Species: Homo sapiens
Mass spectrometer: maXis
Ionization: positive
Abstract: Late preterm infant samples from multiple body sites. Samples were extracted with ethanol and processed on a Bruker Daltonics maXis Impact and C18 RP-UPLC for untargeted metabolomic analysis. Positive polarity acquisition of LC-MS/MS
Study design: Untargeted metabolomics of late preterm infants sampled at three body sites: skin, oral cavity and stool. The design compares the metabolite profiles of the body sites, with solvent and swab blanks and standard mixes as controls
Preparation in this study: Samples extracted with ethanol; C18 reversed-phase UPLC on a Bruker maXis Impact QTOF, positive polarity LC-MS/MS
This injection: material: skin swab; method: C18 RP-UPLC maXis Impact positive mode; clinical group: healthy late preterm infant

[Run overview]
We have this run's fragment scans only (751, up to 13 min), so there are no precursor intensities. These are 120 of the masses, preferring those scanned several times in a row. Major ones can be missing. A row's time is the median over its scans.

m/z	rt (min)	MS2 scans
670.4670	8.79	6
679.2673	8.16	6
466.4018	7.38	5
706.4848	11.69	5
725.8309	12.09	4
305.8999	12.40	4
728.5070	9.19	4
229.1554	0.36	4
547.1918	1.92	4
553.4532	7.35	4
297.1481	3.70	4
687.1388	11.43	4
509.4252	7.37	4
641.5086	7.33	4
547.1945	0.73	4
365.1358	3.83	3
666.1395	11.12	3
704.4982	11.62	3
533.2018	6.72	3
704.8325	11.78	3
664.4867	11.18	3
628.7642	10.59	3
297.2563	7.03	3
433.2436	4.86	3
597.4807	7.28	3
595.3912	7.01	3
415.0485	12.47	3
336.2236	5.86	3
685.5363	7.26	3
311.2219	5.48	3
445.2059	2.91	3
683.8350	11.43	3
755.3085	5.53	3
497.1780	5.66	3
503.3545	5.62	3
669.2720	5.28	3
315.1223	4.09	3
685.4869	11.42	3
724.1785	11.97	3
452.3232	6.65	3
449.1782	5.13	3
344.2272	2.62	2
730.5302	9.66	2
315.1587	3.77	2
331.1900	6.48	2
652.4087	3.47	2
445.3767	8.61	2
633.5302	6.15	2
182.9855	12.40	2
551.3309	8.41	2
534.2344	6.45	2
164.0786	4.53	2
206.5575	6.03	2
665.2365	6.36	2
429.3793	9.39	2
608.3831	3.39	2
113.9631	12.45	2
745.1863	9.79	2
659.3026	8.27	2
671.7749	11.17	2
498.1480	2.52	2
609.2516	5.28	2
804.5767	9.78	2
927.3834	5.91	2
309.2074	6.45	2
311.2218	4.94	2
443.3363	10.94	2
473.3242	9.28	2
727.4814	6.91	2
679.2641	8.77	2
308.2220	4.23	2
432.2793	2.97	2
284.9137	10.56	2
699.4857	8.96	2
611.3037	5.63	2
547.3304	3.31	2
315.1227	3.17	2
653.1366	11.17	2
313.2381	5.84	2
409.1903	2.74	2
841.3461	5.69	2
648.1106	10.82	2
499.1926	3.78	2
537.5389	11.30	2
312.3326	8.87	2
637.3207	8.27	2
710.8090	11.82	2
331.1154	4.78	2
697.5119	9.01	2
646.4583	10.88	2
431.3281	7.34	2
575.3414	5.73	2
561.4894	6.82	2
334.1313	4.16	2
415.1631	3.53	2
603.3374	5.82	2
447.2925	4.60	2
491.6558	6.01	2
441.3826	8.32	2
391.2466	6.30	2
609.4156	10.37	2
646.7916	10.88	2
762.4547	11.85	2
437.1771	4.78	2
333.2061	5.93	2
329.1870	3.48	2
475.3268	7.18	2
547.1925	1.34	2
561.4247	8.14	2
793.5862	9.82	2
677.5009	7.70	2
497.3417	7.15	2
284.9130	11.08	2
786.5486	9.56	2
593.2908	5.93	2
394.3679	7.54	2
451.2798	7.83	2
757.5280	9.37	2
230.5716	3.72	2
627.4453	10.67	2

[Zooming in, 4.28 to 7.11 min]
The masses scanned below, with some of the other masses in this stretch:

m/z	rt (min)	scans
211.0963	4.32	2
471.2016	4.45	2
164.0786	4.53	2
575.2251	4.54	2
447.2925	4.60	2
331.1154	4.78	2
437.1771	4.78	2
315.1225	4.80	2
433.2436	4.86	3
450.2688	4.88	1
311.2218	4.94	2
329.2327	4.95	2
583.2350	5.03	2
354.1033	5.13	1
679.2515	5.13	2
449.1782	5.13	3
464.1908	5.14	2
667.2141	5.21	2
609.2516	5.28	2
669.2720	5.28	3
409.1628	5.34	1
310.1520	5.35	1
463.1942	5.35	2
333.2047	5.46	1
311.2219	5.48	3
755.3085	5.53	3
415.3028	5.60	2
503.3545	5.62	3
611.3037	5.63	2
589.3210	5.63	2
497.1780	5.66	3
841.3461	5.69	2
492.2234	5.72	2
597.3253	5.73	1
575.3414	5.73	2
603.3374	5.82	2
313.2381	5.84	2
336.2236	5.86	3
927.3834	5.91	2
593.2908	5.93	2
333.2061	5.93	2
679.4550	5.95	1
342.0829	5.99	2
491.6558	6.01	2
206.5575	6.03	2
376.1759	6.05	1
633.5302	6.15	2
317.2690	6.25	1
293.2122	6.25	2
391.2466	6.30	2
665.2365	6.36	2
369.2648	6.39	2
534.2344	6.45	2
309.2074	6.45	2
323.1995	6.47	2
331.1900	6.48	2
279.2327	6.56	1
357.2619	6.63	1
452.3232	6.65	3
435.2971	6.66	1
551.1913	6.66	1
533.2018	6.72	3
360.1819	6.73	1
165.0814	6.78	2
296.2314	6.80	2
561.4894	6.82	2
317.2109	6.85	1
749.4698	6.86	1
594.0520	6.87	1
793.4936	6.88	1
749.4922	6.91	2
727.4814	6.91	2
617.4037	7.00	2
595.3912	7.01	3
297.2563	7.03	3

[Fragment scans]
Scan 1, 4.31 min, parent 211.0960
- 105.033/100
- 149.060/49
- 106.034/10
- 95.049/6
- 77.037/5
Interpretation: [M+H]+ of C11H14O4; a weak lead is 2-(2-Hydroxyethoxy)ethyl benzoate, O=C(OCCOCCO)c1ccccc1 or something close to it. Likely class: Benzene and substituted derivatives.
Possible structures for C11H14O4 [M+H]+ (probability):
2-(2-Hydroxyethoxy)ethyl benzoate, O=C(OCCOCCO)c1ccccc1 (0.44)
something else (0.56)
Peak assignments:
m/z 149.060 C9H9O2+
m/z 105.033 C7H5O+
m/z 95.049 C6H7O+
m/z 77.037 C6H5+

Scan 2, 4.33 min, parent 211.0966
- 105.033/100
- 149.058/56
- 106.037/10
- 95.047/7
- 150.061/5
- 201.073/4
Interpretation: Likely 2-(2-Hydroxyethoxy)ethyl benzoate, O=C(OCCOCCO)c1ccccc1 (C11H14O4, [M+H]+). Likely class: Benzene and substituted derivatives.
Possible structures for C11H14O4 [M+H]+ (probability):
2-(2-Hydroxyethoxy)ethyl benzoate, O=C(OCCOCCO)c1ccccc1 (0.76)
something else (0.24)
Peak assignments:
m/z 149.058 C9H9O2+ (piece *CCOC(=O)c1ccccc1)
m/z 105.033 C7H5O+ benzoyl
m/z 95.047 C6H7O+

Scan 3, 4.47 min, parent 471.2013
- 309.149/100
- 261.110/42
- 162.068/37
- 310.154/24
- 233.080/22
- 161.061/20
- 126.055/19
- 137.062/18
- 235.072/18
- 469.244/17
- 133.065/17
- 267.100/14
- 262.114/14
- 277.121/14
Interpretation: C24H32NaO8+; most likely C24H32O8 as [M+Na]+. No structure assigned. A better scan would help confirm this.
Peak assignments:
m/z 309.149 C20H21O3+
m/z 277.121 C17H18NaO2+
m/z 161.061 C10H9O2+
m/z 133.065 C9H9O+

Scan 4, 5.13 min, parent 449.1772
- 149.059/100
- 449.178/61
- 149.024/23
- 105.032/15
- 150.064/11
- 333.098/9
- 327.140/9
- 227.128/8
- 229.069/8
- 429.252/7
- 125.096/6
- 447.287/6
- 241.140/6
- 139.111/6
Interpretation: Best ion formula, uncertain: C21H30NaO9+. A better scan would help confirm this.
Peak assignments:
m/z 449.178 C21H30NaO9+ (precursor)
m/z 227.128 C12H19O4+
m/z 149.059 C9H9O2+
m/z 149.024 C8H5O3+
m/z 125.096 C8H13O+

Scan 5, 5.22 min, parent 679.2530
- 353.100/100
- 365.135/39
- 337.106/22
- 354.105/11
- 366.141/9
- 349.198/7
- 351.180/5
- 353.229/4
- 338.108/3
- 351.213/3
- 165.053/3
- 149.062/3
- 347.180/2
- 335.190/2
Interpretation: Tentative formulas, best first: C40H39O10+, score 0.31.

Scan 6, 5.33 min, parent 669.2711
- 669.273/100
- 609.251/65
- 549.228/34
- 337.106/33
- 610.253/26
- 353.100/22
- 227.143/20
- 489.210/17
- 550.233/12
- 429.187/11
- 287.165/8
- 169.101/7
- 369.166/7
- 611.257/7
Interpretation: Best ion formula, uncertain: C30H46NaO15+.
Peak assignments:
m/z 669.273 C30H46NaO15+ (precursor)
m/z 489.210 C24H34NaO9+
m/z 429.187 C22H30NaO7+
m/z 369.166 C20H26NaO5+
m/z 287.165 C18H23O3+
m/z 227.143 C16H19O+
m/z 169.101 C13H13+

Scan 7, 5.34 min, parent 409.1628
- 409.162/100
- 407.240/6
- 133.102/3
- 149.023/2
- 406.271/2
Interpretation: Best ion formula, uncertain: C22H26NaO6+. A better scan would help confirm this.

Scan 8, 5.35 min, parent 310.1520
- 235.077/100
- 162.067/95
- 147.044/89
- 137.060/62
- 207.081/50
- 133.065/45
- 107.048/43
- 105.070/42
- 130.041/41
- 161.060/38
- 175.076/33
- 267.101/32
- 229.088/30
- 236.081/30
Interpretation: Likely calcium adduct ion: CaC12H30O4S+.

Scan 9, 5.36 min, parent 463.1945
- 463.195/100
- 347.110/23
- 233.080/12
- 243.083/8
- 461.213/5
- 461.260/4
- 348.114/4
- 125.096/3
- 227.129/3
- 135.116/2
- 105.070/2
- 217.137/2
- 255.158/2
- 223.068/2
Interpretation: Best ion formula, uncertain: C22H32NaO9+. A better scan would help confirm this.
Peak assignments:
m/z 463.195 C22H32NaO9+ (precursor)
m/z 347.110 C16H20NaO7+
m/z 227.129 C12H19O4+
m/z 135.116 C10H15+
m/z 125.096 C8H13O+
m/z 105.070 C8H9+

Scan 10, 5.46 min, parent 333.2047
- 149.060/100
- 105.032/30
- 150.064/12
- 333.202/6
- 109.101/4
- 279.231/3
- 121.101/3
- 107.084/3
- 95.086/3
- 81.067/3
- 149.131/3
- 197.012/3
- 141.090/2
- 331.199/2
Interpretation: Best ion formula, uncertain: C20H29O4+. A better scan would help confirm this.
Peak assignments:
m/z 149.060 C9H9O2+
m/z 109.101 C8H13+
m/z 105.032 C7H5O+

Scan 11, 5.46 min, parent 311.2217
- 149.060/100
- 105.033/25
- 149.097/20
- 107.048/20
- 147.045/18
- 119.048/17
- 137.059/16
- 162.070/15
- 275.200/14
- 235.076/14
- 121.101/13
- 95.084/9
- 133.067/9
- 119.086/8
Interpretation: Best ion formula, uncertain: C18H31O4+.
Peak assignments:
m/z 275.200 C18H27O2+
m/z 149.060 C9H9O2+
m/z 147.045 C9H7O2+
m/z 137.059 C8H9O2+
m/z 121.101 C9H13+
m/z 119.086 C9H11+
m/z 119.048 C8H7O+
m/z 107.048 C7H7O+
m/z 105.033 C7H5O+
m/z 95.084 C7H11+

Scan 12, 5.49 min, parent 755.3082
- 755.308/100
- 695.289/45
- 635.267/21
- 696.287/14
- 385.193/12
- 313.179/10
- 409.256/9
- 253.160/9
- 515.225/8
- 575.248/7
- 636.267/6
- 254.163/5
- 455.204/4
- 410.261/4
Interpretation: Best ion formula, uncertain: C34H52NaO17+.
Peak assignments:
m/z 755.308 C34H52NaO17+ (precursor)
m/z 253.160 C18H21O+

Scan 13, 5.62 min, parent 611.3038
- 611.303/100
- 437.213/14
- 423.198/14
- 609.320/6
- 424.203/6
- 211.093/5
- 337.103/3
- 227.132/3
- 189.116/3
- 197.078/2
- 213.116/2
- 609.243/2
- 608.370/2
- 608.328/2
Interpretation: Best ion formula, uncertain: C29H48NaO12+.
Peak assignments:
m/z 611.303 C29H48NaO12+ (precursor)
m/z 211.093 C9H16NaO4+
m/z 197.078 C8H14NaO4+

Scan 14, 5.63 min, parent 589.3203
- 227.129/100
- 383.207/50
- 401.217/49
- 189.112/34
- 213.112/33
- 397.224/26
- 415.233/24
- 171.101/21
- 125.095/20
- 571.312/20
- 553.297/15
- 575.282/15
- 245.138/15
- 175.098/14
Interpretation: Best ion formula, uncertain: C29H49O12+.
Peak assignments:
m/z 571.312 C29H47O11+
m/z 553.297 C29H45O10+
m/z 415.233 C21H35O8+
m/z 401.217 C20H33O8+
m/z 397.224 C21H33O7+
m/z 383.207 C20H31O7+
m/z 245.138 C12H21O5+
m/z 227.129 C12H19O4+
m/z 213.112 C11H17O4+
m/z 189.112 C9H17O4+
m/z 175.098 C8H15O4+
m/z 171.101 C9H15O3+
m/z 125.095 C8H13O+

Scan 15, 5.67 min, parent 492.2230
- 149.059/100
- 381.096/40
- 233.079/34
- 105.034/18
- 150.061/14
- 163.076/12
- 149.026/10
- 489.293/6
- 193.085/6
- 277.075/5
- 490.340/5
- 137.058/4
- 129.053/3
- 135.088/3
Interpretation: C25H34NO9+; most likely C25H30O9 as [M+NH4]+. No structure assigned. Likely class: Benzene and substituted derivatives. This ion alone may not settle the call.
Peak assignments:
m/z 233.079 C13H13O4+
m/z 193.085 C11H13O3+
m/z 163.076 C10H11O2+
m/z 149.059 C9H9O2+
m/z 105.034 C7H5O+

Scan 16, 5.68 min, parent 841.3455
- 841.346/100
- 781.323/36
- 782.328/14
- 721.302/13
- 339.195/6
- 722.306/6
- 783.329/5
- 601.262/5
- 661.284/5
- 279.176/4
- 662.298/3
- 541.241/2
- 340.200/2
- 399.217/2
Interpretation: Mass differences fit C2H4O2 to 781.323, C6H12O6 to 661.284.

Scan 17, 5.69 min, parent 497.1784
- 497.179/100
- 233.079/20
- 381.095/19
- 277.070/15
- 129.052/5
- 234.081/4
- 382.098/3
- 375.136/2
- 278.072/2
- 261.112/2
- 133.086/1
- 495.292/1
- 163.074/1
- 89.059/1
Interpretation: Appears at about the same time as scan 15, and together they fit one molecule, C25H30O9, as [M+NH4]+ there and [M+Na]+ here. So this ion is probably C25H30NaO9+.
Peak assignments:
m/z 497.179 C25H30NaO9+ (precursor)
m/z 381.095 C19H18NaO7+
m/z 375.136 C18H24NaO7+
m/z 261.112 C15H17O4+
m/z 133.086 C6H13O3+
m/z 129.052 C4H10NaO3+
m/z 89.059 C4H9O2+

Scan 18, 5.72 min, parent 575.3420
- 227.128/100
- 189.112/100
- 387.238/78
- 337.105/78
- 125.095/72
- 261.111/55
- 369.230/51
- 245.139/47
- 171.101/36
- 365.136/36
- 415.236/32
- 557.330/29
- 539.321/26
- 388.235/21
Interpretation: Best ion formula, uncertain: C29H51O11+.
Peak assignments:
m/z 557.330 C29H49O10+
m/z 539.321 C29H47O9+
m/z 415.236 C21H35O8+
m/z 387.238 C20H35O7+
m/z 261.111 C15H17O4+
m/z 245.139 C12H21O5+
m/z 227.128 C12H19O4+
m/z 189.112 C9H17O4+
m/z 171.101 C9H15O3+
m/z 125.095 C8H13O+

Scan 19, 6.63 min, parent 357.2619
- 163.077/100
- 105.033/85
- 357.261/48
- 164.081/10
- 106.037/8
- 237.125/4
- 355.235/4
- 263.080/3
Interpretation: Tentative formulas, best first: C20H37O5+, score 0.25.

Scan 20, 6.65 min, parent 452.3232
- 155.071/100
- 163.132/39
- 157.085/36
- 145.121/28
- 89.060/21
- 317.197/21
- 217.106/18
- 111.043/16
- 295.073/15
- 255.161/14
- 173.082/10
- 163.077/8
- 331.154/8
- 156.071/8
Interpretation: [M+NH4]+ of C22H42O8; best candidate, uncertain: Bis[2-(2-butoxyethoxy)ethyl] hexandioate, CCCCOCCOCCOC(=O)CCCCC(=O)OCCOCCOCCCC.
Possible structures for C22H42O8 [M+NH4]+ (probability):
Bis[2-(2-butoxyethoxy)ethyl] hexandioate, CCCCOCCOCCOC(=O)CCCCC(=O)OCCOCCOCCCC (0.65)
bis[2-[2-(2-methylpropoxy)ethoxy]ethyl] hexanedioate, CC(C)COCCOCCOC(=O)CCCCC(=O)OCCOCCOCC(C)C (0.05)
something else (0.30)
Peak assignments:
m/z 217.106 C10H17O5+
m/z 173.082 C8H13O4+
m/z 163.132 C8H19O3+
m/z 163.077 C10H11O2+
m/z 157.085 C8H13O3+
m/z 155.071 C8H11O3+
m/z 145.121 C8H17O2+
m/z 111.043 C6H7O2+
m/z 89.060 C4H9O2+

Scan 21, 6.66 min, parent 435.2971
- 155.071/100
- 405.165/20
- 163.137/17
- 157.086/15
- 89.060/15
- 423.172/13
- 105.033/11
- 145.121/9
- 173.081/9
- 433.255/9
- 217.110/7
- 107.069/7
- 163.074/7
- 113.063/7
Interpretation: Comes out with scan 20, and together they fit one molecule, C22H42O8, as [M+NH4]+ there and [M+H]+ here. Likely Bis[2-(2-butoxyethoxy)ethyl] hexandioate, CCCCOCCOCCOC(=O)CCCCC(=O)OCCOCCOCCCC (C22H42O8, [M+H]+).
Possible structures for C22H42O8 [M+H]+ (probability):
Bis[2-(2-butoxyethoxy)ethyl] hexandioate, CCCCOCCOCCOC(=O)CCCCC(=O)OCCOCCOCCCC (0.72)
bis[2-[2-(2-methylpropoxy)ethoxy]ethyl] hexanedioate, CC(C)COCCOCCOC(=O)CCCCC(=O)OCCOCCOCC(C)C (0.05)
something else (0.23)
Peak assignments:
m/z 173.081 C8H13O4+
m/z 163.074 C10H11O2+
m/z 157.086 C8H13O3+
m/z 155.071 C8H11O3+
m/z 145.121 C8H17O2+ (piece *CCOCCOCCCC)
m/z 107.069 C4H11O3+
m/z 105.033 C7H5O+
m/z 89.060 C4H9O2+

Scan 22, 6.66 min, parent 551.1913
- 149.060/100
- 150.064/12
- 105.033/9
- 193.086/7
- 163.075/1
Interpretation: Best ion formula, uncertain: C30H31O10+. A better scan would help confirm this.
Peak assignments:
m/z 193.086 C11H13O3+
m/z 149.060 C9H9O2+
m/z 105.033 C7H5O+

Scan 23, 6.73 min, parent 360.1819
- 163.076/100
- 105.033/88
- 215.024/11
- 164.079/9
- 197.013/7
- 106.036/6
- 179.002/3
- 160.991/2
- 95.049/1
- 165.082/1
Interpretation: [M+NH4]+ of C20H22O5; best candidate, uncertain: Di(propylene glycol) dibenzoate, CC(COCC(C)OC(=O)c1ccccc1)OC(=O)c1ccccc1. Likely class: Benzene and substituted derivatives.
Possible structures for C20H22O5 [M+NH4]+ (probability):
Di(propylene glycol) dibenzoate, CC(COCC(C)OC(=O)c1ccccc1)OC(=O)c1ccccc1 (0.62)
2-(2-benzoyloxypropoxy)propyl benzoate, CC(COC(=O)c1ccccc1)OCC(C)OC(=O)c1ccccc1 (0.14)
2-(1-benzoyloxypropan-2-yloxy)propyl benzoate, CC(COC(=O)c1ccccc1)OC(C)COC(=O)c1ccccc1 (0.06)
3-(3-benzoyloxypropoxy)propyl benzoate, O=C(OCCCOCCCOC(=O)c1ccccc1)c1ccccc1 (0.04)
something else (0.14)
Peak assignments:
m/z 163.076 C10H11O2+
m/z 105.033 C7H5O+

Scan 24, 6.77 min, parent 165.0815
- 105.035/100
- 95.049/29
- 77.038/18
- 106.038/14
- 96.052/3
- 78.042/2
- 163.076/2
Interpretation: Best ion formula, uncertain: C10H11O2+. What was isolated is the M+2 isotope of that ion.

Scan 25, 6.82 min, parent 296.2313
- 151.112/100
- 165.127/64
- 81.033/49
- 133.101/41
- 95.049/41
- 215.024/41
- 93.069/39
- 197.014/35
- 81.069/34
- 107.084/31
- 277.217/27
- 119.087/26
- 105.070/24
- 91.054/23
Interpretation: A weak lead: FA 18:3;O, C18H30O3, [M+H]+. What was isolated is the M+1 isotope of that ion.

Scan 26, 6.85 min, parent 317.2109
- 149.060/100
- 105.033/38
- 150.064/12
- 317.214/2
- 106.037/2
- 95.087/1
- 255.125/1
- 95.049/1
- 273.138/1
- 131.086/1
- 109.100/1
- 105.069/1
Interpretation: A weak lead: FA 18:3;O, C18H30O3, [M+Na]+. This ion alone may not settle the call.
Peak assignments:
m/z 149.060 C9H9O2+
m/z 105.033 C7H5O+

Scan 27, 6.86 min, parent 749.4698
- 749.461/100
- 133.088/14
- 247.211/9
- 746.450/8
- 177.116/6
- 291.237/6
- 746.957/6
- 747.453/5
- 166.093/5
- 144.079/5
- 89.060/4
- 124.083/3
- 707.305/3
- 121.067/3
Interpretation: Small ions: 89.060 C4H9O2+. Often a marker: 89.060 (polyethylene glycol unit); isomers are possible.

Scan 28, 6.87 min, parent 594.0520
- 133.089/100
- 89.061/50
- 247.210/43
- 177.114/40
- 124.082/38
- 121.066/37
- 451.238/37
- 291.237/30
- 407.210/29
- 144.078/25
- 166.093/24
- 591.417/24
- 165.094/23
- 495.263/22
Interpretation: Small ions: 89.061 C4H9O2+. Often a marker: 89.061 (polyethylene glycol unit); isomers are possible.

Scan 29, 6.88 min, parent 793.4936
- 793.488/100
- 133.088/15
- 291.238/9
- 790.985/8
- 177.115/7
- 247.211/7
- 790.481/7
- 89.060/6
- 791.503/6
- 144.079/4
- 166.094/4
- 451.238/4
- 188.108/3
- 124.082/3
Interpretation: Small ions: 89.060 C4H9O2+. Often a marker: 89.060 (polyethylene glycol unit); isomers are possible.

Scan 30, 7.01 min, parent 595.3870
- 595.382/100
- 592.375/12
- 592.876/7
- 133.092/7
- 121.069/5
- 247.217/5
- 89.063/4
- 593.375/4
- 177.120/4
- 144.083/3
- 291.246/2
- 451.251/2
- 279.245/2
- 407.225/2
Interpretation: Best ion formula, uncertain: C31H56NaO9+. A better scan would help confirm this.

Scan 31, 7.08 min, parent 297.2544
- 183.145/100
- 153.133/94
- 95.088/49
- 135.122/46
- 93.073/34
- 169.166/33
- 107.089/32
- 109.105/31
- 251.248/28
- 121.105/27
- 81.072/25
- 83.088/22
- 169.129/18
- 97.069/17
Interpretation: Mass differences fit CH2O2 to 251.248.

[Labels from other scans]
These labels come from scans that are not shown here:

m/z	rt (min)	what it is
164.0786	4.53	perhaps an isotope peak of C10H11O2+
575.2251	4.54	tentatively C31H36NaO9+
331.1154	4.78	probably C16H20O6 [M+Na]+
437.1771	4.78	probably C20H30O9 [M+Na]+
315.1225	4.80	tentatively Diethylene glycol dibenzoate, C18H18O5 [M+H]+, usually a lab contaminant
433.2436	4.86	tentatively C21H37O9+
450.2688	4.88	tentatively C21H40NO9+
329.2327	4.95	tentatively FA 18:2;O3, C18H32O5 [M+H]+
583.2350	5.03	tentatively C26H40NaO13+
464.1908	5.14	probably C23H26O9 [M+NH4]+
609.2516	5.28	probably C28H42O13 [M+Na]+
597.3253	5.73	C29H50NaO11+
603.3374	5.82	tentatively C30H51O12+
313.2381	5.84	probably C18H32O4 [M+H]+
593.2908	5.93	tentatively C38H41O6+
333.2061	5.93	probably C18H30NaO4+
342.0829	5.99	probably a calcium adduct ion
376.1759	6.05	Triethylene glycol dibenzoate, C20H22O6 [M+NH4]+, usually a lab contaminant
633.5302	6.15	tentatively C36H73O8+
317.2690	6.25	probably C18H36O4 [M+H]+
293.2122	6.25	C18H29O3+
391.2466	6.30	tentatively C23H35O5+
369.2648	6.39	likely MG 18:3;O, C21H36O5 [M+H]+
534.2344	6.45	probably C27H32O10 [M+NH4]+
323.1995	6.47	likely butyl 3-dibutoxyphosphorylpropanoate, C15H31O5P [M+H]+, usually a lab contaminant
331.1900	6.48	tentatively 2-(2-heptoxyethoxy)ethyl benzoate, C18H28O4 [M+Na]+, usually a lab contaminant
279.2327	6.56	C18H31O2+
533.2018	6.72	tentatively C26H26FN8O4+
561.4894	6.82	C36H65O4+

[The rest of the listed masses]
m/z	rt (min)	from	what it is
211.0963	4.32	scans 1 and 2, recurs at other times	likely 2-(2-Hydroxyethoxy)ethyl benzoate, C11H14O4 [M+H]+, usually a lab contaminant (perhaps background, or a peak's tail)
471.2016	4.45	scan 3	probably C24H32O8 [M+Na]+
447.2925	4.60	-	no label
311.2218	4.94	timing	probably [M+H-H2O]+ of the molecule that gives 329.2327 (tentatively FA 18:2;O3)
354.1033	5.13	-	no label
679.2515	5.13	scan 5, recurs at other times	no label (perhaps background, or a peak's tail)
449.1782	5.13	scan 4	tentatively C21H30NaO9+
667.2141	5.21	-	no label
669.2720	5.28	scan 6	tentatively C30H46NaO15+
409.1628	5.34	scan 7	tentatively C22H26NaO6+
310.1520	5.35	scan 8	probably a calcium adduct ion
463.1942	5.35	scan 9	tentatively C22H32NaO9+
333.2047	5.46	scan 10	tentatively C20H29O4+
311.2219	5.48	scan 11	tentatively C18H31O4+
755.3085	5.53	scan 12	tentatively C34H52NaO17+
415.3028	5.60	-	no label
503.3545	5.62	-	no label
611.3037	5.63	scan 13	tentatively C29H48NaO12+
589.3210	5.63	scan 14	tentatively C29H49O12+
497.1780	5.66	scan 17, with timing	probably [M+Na]+ of the molecule that gives 492.2234 (C25H30O9)
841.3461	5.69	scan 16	no label
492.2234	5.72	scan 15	probably C25H30O9 [M+NH4]+
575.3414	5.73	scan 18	tentatively C29H51O11+
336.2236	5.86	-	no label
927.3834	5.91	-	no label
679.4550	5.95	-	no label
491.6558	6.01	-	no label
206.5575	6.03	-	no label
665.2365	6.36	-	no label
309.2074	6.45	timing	probably [M+H]+ of the molecule that gives 331.1900 (tentatively 2-(2-heptoxyethoxy)ethyl benzoate), usually a lab contaminant
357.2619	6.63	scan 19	no label
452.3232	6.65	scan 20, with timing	probably [M+NH4]+ of the molecule that gives 435.2971 (likely Bis[2-(2-butoxyethoxy)ethyl] hexandioate), usually a lab contaminant
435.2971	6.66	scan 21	likely Bis[2-(2-butoxyethoxy)ethyl] hexandioate, C22H42O8 [M+H]+, usually a lab contaminant
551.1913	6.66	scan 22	tentatively C30H31O10+
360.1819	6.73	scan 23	tentatively Di(propylene glycol) dibenzoate, C20H22O5 [M+NH4]+, usually a lab contaminant
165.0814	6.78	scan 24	perhaps an isotope peak of C10H11O2+
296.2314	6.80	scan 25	perhaps an isotope peak of C18H31O3+
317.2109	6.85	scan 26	tentatively FA 18:3;O, C18H30O3 [M+Na]+
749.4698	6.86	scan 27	no label
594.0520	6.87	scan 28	no label
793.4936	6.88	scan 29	no label
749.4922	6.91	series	likely a PEG-type polymer or detergent, one of a series with steps of C2H4O
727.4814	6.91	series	likely a PEG-type polymer or detergent, one of a series with steps of C2H4O
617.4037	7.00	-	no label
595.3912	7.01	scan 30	tentatively C31H56NaO9+
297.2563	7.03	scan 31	no label

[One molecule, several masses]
- At 4.95 min, 2 masses probably come from one molecule, tentatively FA 18:2;O3 (C18H32O5): 329.2327 [M+H]+ and 311.2218 [M+H-H2O]+.
- At 5.72 min, 2 masses probably come from one molecule, C25H30O9: 492.2234 [M+NH4]+ and 497.1780 [M+Na]+.
- At 6.48 min, 2 masses probably come from one molecule, tentatively 2-(2-heptoxyethoxy)ethyl benzoate (C18H28O4), usually a lab contaminant: 331.1900 [M+Na]+ and 309.2074 [M+H]+.
- At 6.66 min, 2 masses probably come from one molecule, likely Bis[2-(2-butoxyethoxy)ethyl] hexandioate (C22H42O8), usually a lab contaminant: 435.2971 [M+H]+ and 452.3232 [M+NH4]+.